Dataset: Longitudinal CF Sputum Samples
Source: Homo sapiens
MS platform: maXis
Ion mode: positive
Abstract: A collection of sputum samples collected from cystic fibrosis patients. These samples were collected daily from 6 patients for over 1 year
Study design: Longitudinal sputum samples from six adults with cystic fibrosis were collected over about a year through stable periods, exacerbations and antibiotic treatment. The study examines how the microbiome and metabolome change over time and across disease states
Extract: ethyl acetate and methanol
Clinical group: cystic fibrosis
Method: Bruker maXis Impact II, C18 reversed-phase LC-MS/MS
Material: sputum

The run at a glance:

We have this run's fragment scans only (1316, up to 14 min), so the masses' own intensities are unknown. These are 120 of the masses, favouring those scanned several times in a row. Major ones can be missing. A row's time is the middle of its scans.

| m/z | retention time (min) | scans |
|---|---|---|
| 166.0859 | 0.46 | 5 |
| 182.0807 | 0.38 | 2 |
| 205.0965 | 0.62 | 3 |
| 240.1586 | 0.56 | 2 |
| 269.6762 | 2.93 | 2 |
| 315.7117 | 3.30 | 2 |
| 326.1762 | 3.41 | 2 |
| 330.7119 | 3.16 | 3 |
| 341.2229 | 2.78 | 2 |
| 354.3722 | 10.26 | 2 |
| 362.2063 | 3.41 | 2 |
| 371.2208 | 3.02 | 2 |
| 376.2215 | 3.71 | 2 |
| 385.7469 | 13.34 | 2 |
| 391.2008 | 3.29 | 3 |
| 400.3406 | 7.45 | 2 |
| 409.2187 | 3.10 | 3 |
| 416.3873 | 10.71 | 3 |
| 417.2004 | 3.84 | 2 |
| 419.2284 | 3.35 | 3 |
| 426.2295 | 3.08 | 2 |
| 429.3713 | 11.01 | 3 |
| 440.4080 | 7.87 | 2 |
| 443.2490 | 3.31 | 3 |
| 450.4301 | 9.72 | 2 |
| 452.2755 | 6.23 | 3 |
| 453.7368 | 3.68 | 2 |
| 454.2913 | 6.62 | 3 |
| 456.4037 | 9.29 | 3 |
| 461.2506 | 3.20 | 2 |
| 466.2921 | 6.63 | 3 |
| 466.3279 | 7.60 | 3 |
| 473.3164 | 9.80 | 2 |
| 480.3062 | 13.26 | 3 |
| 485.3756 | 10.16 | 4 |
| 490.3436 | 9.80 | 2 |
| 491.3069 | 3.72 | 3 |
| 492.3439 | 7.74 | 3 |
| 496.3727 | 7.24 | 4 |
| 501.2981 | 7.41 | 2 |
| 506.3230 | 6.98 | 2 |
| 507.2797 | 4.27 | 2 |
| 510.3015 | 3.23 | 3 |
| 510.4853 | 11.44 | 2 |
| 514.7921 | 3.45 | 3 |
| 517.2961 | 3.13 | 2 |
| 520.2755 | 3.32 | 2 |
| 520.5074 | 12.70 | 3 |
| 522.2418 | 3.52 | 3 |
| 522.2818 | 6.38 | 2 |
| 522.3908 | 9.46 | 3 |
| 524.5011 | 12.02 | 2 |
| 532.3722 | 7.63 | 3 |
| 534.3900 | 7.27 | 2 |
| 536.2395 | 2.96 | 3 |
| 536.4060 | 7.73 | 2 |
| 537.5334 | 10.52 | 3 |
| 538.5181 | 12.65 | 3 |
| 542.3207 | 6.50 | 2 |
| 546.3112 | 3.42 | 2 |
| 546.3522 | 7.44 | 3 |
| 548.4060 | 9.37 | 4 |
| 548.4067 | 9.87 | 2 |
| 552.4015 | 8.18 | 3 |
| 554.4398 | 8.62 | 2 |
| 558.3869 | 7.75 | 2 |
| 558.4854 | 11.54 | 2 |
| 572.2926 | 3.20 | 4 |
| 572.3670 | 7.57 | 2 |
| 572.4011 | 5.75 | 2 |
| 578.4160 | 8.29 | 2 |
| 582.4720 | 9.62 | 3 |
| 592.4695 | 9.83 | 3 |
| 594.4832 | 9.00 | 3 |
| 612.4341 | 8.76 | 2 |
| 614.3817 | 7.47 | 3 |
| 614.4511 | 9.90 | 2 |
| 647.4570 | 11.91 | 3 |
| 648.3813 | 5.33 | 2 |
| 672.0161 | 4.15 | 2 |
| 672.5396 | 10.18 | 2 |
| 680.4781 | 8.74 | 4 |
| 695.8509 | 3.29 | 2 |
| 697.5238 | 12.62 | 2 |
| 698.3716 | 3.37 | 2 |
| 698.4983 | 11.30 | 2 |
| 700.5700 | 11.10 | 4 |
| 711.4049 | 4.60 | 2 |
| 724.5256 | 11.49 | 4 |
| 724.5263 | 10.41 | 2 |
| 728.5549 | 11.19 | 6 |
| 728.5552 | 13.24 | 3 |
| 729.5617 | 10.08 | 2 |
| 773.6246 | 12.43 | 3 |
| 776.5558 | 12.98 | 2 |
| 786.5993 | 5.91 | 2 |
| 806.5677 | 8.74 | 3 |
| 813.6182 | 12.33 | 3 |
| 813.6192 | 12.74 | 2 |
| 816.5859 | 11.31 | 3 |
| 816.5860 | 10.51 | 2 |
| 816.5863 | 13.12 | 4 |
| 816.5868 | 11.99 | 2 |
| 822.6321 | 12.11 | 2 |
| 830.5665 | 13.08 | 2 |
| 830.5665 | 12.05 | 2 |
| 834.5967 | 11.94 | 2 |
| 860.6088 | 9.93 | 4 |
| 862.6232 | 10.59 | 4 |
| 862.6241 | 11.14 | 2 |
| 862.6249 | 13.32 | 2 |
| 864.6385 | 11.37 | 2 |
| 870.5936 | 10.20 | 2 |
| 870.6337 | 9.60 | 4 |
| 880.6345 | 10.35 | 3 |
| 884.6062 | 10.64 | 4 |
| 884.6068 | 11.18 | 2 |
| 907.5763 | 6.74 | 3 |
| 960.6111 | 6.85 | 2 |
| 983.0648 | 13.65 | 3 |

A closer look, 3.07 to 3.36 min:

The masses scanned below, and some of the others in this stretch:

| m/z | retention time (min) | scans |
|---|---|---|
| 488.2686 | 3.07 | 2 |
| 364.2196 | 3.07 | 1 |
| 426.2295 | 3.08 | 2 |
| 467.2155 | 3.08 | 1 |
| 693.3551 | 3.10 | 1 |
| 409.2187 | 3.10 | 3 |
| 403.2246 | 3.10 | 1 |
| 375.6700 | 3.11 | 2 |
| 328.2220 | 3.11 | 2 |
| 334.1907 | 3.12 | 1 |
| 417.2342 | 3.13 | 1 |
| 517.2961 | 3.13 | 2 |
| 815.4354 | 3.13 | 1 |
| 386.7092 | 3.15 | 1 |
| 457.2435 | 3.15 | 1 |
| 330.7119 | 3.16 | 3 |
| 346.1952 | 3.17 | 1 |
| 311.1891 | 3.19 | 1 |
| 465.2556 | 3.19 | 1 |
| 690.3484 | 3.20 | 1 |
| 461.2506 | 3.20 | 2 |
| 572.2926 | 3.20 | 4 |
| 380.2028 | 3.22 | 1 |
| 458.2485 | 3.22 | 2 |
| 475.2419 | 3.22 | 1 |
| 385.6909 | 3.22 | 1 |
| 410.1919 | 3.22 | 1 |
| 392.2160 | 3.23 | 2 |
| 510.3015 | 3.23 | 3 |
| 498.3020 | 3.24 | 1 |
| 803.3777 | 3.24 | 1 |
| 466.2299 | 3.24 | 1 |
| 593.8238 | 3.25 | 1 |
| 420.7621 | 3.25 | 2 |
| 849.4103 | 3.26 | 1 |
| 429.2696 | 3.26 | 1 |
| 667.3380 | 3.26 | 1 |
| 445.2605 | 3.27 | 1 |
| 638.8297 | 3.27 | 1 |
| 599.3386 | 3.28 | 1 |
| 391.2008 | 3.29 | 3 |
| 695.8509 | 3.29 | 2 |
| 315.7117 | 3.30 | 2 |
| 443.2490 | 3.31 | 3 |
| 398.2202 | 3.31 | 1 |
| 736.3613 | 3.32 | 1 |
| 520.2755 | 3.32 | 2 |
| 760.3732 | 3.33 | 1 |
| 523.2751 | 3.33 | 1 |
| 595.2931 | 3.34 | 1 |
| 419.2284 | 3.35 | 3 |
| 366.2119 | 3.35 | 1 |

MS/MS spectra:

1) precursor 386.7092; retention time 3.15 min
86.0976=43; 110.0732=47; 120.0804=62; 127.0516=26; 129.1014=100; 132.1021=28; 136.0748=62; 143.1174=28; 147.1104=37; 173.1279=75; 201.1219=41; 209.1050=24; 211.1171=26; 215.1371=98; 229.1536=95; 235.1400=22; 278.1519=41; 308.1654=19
By mass alone: 173.1279 C8H17N2O2+, 143.1174 C7H15N2O+, 132.1021 C6H14NO2+, 120.0804 C8H10N+. No formula scored well. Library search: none.

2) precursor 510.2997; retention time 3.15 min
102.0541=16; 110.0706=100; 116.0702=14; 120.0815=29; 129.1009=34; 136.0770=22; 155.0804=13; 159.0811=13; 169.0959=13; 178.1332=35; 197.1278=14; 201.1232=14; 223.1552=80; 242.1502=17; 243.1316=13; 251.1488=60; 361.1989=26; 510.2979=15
Ion C23H40N7O6+, likely [M+H]+ of C23H39N7O6; structure open. Estimated probability 0.85.
Annotated peaks:
102.0541 = C4H8NO2+
110.0706 = C5H8N3+
116.0702 = C5H10NO2+
155.0804 = C7H11N2O2+
169.0959 = C8H13N2O2+
178.1332 = C10H16N3+
197.1278 = C10H17N2O2+
201.1232 = C9H17N2O3+
223.1552 = C11H19N4O+
243.1316 = C9H17N5O3+•
510.2979 = C23H40N7O6+ (precursor)

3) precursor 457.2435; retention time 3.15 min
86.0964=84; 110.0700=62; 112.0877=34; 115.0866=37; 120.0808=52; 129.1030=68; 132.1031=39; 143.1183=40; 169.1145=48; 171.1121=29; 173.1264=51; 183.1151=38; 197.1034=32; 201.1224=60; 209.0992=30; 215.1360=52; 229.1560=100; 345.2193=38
Tentative composition C24H33N4O5+. Estimated probability 0.59.
Annotated peaks:
86.0964 = C5H12N+
110.0700 = C5H8N3+
115.0866 = C5H11N2O+
120.0808 = C8H10N+
143.1183 = C7H15N2O+
171.1121 = C8H15N2O2+
197.1034 = C8H13N4O2+
201.1224 = C9H17N2O3+
229.1560 = C14H19N3+•
345.2193 = C23H27N3+•

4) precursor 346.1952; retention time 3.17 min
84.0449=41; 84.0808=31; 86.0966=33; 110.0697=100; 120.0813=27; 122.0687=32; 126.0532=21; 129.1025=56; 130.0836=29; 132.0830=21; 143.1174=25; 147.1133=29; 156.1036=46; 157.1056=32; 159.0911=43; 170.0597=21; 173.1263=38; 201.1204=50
The ion is C15H28N3O6+. This scan alone may not settle the call. Estimated probability 0.96.
Annotated peaks:
84.0449 = C4H6NO+
84.0808 = C5H10N+
86.0966 = C5H12N+
120.0813 = C8H10N+
129.1025 = C6H13N2O+
143.1174 = C7H15N2O+
147.1133 = C6H15N2O2+ loss of C9H13NO4
159.0911 = C10H11N2+
170.0597 = C11H8NO+

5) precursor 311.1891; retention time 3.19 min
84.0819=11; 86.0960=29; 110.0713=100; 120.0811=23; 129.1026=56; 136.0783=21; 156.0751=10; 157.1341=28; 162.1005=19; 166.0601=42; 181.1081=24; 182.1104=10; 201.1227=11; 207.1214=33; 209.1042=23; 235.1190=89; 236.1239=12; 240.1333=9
By mass alone: 120.0811 C8H10N+, 86.0960 C5H12N+. No formula scored well. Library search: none.

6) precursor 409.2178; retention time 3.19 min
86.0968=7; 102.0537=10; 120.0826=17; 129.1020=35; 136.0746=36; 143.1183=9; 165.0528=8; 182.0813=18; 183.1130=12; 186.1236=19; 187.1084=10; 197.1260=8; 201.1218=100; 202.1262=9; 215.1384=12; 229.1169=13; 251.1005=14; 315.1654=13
By mass alone: 129.1020 C6H13N2O+, 86.0968 C5H12N+. No formula scored well. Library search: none.

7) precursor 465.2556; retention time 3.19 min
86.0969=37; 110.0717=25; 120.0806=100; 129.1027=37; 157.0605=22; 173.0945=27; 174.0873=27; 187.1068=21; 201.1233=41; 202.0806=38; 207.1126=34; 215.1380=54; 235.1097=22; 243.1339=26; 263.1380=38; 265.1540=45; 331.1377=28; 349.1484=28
By mass alone: 157.0605 C6H9N2O3+, 120.0806 C8H10N+. No formula scored well. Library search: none.

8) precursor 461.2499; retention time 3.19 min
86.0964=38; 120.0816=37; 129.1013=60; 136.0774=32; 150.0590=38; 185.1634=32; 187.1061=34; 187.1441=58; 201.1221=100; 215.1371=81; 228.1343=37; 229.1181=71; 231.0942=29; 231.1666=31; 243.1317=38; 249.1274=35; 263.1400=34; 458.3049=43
By mass alone: 86.0964 C5H12N+. No formula scored well. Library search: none.

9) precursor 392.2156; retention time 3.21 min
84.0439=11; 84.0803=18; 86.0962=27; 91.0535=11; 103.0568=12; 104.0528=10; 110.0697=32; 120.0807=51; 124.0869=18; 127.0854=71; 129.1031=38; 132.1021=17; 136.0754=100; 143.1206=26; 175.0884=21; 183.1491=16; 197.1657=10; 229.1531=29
Tentative composition C20H30N3O5+. This scan alone may not settle the call. Estimated probability 0.74.
Structure candidates for C20H29N3O5 [M+H]+, most likely first:
Tyr-Pro-Ile, CCC(C)C(NC(=O)C1CCCN1C(=O)C(N)Cc1ccc(O)cc1)C(=O)O, p=14%
Tyr-Leu-Pro, CC(C)CC(NC(=O)C(N)Cc1ccc(O)cc1)C(=O)N1CCCC1C(=O)O, p=5%
Tyr-Pro-Leu, CC(C)CC(NC(=O)C1CCCN1C(=O)C(N)Cc1ccc(O)cc1)C(=O)O, p=4%
Leu-Tyr-Pro, CC(C)CC(N)C(=O)NC(Cc1ccc(O)cc1)C(=O)N1CCCC1C(=O)O, p=3%
Tyr-Ile-Pro, CCC(C)C(NC(=O)C(N)Cc1ccc(O)cc1)C(=O)N1CCCC1C(=O)O, p=3%
none of these, p=71%
Annotated peaks:
84.0439 = C4H6NO+
84.0803 = C5H10N+
86.0962 = C5H12N+
91.0535 = C7H7+
120.0807 = C8H10N+
124.0869 = C6H10N3+
127.0854 = C6H11N2O+
132.1021 = C6H14NO2+
136.0754 = C8H10NO+
183.1491 = C10H19N2O+
229.1531 = C11H21N2O3+ loss of C9H9NO2

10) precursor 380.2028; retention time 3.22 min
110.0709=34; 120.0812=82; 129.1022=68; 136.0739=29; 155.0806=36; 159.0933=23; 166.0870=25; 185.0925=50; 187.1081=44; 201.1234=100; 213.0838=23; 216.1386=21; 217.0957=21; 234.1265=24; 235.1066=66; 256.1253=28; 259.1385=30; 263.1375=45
By mass alone: 129.1022 C6H13N2O+, 110.0709 C5H8N3+. No formula scored well. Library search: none.

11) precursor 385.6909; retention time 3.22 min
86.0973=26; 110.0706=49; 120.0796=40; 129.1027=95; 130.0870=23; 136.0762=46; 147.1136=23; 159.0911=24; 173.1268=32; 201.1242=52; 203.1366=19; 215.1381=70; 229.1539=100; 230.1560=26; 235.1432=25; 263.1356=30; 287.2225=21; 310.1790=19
By mass alone: 159.0911 C10H11N2+, 110.0706 C5H8N3+. No formula scored well. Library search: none.

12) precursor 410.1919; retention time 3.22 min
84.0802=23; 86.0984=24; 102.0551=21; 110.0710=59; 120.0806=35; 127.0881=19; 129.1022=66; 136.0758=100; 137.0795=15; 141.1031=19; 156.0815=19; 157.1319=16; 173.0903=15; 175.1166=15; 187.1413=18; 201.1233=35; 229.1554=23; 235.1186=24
[M+H]+ of C19H27N3O7; a weak lead is Leu-Asp-Tyr, CC(C)CC(N)C(=O)NC(CC(=O)O)C(=O)NC(Cc1ccc(O)cc1)C(=O)O or something close to it. This scan alone may not settle the call. Estimated probability 0.50.
Annotated peaks:
84.0802 = C5H10N+
102.0551 = C4H8NO2+
110.0710 = C5H8N3+
120.0806 = C8H10N+
129.1022 = C6H13N2O+
136.0758 = C8H10NO+
201.1233 = C9H17N2O3+
235.1186 = C13H17NO3+•

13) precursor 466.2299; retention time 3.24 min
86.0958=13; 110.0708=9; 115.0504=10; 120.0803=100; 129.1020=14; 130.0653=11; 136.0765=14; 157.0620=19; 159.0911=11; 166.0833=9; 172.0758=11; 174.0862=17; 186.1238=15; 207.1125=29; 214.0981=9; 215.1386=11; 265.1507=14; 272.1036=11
Ion C21H32N5O7+, likely [M+H]+ of C21H31N5O7; structure open. Estimated probability 0.89.
Structure candidates for C21H31N5O7 [M+H]+, most likely first:
CC(C)C(NC(=O)C(Cc1ccccc1)NC(=O)C(CO)NC(=O)C(N)CC(N)=O)C(=O)O (in silico), p=15%
none of these, p=85%
Annotated peaks:
86.0958 = C5H12N+
110.0708 = C5H8N3+
115.0504 = C4H7N2O2+
120.0803 = C8H10N+
129.1020 = C6H13N2O+
130.0653 = C9H8N+
157.0620 = C9H7N3+•
159.0911 = C10H11N2+
172.0758 = C11H10NO+
174.0862 = C6H12N3O3+
186.1238 = C8H16N3O2+
207.1125 = C11H15N2O2+
215.1386 = C10H19N2O3+
265.1507 = C9H21N4O5+
272.1036 = C16H16O4+•

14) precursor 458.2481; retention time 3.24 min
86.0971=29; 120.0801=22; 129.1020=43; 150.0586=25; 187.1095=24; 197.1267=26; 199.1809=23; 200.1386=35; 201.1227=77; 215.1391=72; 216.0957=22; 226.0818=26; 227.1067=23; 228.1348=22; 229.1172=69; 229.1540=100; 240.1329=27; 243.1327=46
By mass alone: 129.1020 C6H13N2O+, 120.0801 C8H10N+. Tentative formulas, best first: C21H36N3O8+, score 0.13. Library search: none.

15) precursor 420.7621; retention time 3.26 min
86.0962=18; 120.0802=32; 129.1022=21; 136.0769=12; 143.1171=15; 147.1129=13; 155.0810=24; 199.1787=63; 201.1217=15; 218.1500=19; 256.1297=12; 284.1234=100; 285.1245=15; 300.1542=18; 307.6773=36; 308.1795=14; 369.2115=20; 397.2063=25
By mass alone: 155.0810 C7H11N2O2+, 129.1022 C6H13N2O+, 120.0802 C8H10N+, 86.0962 C5H12N+. No formula scored well. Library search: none.

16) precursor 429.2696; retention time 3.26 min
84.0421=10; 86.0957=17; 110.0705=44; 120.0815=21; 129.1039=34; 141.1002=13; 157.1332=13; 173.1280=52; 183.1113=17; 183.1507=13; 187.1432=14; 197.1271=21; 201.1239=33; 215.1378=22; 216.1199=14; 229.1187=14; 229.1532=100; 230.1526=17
Ion C20H37N4O6+, likely [M+H]+ of C20H36N4O6; structure open. Estimated probability 0.80.
Annotated peaks:
86.0957 = C5H12N+
110.0705 = C5H8N3+
157.1332 = C8H17N2O+
173.1280 = C8H17N2O2+
183.1113 = C9H15N2O2+
187.1432 = C9H19N2O2+
197.1271 = C10H17N2O2+
215.1378 = C10H19N2O3+
229.1532 = C11H21N2O3+
230.1526 = C15H20NO+

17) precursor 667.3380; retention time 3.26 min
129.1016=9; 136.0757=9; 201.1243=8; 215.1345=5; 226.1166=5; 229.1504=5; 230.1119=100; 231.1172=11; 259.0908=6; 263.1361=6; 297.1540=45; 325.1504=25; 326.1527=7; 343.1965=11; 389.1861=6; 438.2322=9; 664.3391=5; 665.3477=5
By mass alone: 136.0757 C8H10NO+, 129.1016 C6H13N2O+. No formula scored well. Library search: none.

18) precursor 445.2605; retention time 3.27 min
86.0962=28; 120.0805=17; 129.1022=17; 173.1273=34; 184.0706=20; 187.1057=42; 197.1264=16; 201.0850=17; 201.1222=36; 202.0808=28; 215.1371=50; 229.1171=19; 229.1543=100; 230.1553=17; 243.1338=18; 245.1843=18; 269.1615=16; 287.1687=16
By mass alone: 129.1022 C6H13N2O+, 120.0805 C8H10N+, 86.0962 C5H12N+. No formula scored well. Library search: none.

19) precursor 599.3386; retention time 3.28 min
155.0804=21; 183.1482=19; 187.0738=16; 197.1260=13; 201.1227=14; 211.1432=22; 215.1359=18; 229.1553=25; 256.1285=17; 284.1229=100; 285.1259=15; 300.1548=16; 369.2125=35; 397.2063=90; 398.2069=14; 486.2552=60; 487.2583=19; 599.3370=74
Ion C27H47N6O9+, likely [M+H]+ of C27H46N6O9; structure open. Estimated probability 0.80.
Annotated peaks:
155.0804 = C7H11N2O2+
183.1482 = C10H19N2O+
197.1260 = C8H15N5O+•
201.1227 = C9H17N2O3+
211.1432 = C11H19N2O2+
256.1285 = C11H18N3O4+
284.1229 = C12H18N3O5+
300.1548 = C13H22N3O5+
369.2125 = C17H29N4O5+
397.2063 = C18H29N4O6+
486.2552 = C21H36N5O8+ loss of C6H11NO
599.3370 = C27H47N6O9+ (precursor)

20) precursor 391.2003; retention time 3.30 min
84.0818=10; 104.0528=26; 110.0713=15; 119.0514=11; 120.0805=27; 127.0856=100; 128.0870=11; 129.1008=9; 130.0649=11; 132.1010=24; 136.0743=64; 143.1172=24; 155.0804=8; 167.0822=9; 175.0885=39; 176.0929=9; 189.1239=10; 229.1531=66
Ion C16H31N4O5S+, likely [M+H]+ of C16H30N4O5S; structure open. This scan alone may not settle the call. Estimated probability 0.71.
Annotated peaks:
104.0528 = C4H10NS+
110.0713 = C5H8N3+
119.0514 = C5H11OS+
120.0805 = C8H10N+
127.0856 = C6H11N2O+
130.0649 = C9H8N+
132.1010 = C6H14NO2+
143.1172 = C7H15N2O+
155.0804 = C7H11N2O2+
175.0885 = C7H15N2OS+
229.1531 = C11H21N2O3+ loss of C5H10N2O2S

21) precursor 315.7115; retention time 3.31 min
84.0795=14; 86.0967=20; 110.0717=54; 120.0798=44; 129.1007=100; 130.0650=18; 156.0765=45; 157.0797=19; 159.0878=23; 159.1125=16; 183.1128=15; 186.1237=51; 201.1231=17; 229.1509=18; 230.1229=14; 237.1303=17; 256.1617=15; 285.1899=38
By mass alone: 86.0967 C5H12N+. No formula scored well. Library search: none.

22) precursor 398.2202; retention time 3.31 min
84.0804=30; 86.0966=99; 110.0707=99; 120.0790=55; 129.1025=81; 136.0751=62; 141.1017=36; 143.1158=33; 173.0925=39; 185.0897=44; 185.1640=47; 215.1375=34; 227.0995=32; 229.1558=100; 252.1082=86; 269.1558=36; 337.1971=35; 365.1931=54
By mass alone: 141.1017 C7H13N2O+, 136.0751 C8H10NO+, 129.1025 C6H13N2O+, 110.0707 C5H8N3+, 86.0966 C5H12N+, 84.0804 C5H10N+. No formula scored well. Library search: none.

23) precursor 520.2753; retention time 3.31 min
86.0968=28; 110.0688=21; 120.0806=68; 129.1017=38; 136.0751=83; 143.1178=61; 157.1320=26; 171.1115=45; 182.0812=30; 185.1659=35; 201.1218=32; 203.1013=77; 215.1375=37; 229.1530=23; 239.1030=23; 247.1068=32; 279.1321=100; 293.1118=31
Tentative composition C25H38N5O7+. This scan alone may not settle the call. Estimated probability 0.81.
Structure candidates for C25H37N5O7 [M+H]+, most likely first:
CCOC(=O)C(NC(=O)CNC(=O)C(Cc1ccccc1)NC(=O)C(CC(C)C)NC(=O)CN)C(C)=O, p=10%
CCC(C)C(NC(=O)C(CC(C)C)NC(=O)O)C(=O)C(=O)NCC(=O)NC(Cc1ccccc1)C(N)=O, p=4%
none of these, p=86%
Annotated peaks:
86.0968 = C5H12N+
120.0806 = C8H10N+
129.1017 = C6H13N2O+
136.0751 = C8H10NO+
143.1178 = C7H15N2O+
171.1115 = C8H15N2O2+
182.0812 = C9H12NO3+
201.1218 = C9H17N2O3+
203.1013 = C8H15N2O4+
215.1375 = C10H19N2O3+
229.1530 = C11H21N2O3+
247.1068 = C13H15N2O3+
279.1321 = C14H19N2O4+
293.1118 = C14H17N2O5+

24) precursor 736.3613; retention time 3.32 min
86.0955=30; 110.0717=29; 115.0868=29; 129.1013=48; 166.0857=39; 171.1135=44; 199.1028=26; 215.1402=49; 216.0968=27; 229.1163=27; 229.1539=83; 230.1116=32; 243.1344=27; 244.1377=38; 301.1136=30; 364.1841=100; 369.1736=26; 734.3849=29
By mass alone: 115.0868 C5H11N2O+, 86.0955 C5H12N+. No formula scored well. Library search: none.

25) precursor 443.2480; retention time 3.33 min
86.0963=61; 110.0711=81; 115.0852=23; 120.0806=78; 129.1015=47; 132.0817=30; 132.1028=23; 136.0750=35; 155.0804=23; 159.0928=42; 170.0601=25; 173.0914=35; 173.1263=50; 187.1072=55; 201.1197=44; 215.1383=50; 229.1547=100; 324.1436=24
By mass alone: 173.0914 C7H13N2O3+, 120.0806 C8H10N+, 110.0711 C5H8N3+, 86.0963 C5H12N+. No formula scored well. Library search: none.

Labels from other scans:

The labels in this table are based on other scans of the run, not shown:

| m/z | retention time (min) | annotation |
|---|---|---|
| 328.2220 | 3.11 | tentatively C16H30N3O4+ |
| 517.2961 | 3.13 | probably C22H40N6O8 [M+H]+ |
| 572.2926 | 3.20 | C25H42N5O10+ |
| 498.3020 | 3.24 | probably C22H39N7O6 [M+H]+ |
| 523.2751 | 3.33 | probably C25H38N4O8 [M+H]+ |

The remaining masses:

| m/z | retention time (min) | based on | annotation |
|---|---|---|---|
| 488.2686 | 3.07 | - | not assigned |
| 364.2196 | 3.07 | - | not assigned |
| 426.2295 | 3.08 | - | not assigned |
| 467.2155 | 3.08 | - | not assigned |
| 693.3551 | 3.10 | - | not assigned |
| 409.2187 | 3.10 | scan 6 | not assigned |
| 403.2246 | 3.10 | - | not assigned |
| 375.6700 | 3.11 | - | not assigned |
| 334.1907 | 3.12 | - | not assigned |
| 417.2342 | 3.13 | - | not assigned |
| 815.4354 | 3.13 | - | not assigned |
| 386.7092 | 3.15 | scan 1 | not assigned |
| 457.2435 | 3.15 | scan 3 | tentatively C24H33N4O5+ |
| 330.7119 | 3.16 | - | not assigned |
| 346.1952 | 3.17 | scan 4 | probably C15H28N3O6+ |
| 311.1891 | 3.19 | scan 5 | not assigned |
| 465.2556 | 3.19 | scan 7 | not assigned |
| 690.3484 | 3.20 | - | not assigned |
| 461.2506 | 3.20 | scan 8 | not assigned |
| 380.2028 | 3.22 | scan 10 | not assigned |
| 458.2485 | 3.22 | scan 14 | not assigned |
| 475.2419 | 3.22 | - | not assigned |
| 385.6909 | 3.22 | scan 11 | not assigned |
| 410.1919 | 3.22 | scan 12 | tentatively Leu-Asp-Tyr or an isomer, C19H27N3O7 [M+H]+ |
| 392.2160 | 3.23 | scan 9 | tentatively C20H30N3O5+ |
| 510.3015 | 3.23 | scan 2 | probably C23H39N7O6 [M+H]+ |
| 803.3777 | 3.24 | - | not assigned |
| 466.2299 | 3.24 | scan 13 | probably C21H31N5O7 [M+H]+ |
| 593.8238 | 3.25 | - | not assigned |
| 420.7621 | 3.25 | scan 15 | not assigned |
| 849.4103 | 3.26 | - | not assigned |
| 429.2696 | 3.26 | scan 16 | probably C20H36N4O6 [M+H]+ |
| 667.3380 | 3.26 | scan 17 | not assigned |
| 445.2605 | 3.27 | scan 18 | not assigned |
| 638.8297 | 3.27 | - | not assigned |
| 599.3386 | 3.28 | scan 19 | probably C27H46N6O9 [M+H]+ |
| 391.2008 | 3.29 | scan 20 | probably C16H30N4O5S [M+H]+ |
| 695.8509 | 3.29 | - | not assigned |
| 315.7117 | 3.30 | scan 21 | not assigned |
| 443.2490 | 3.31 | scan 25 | not assigned |
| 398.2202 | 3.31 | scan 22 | not assigned |
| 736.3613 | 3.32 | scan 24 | not assigned |
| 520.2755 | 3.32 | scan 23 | tentatively C25H38N5O7+ |
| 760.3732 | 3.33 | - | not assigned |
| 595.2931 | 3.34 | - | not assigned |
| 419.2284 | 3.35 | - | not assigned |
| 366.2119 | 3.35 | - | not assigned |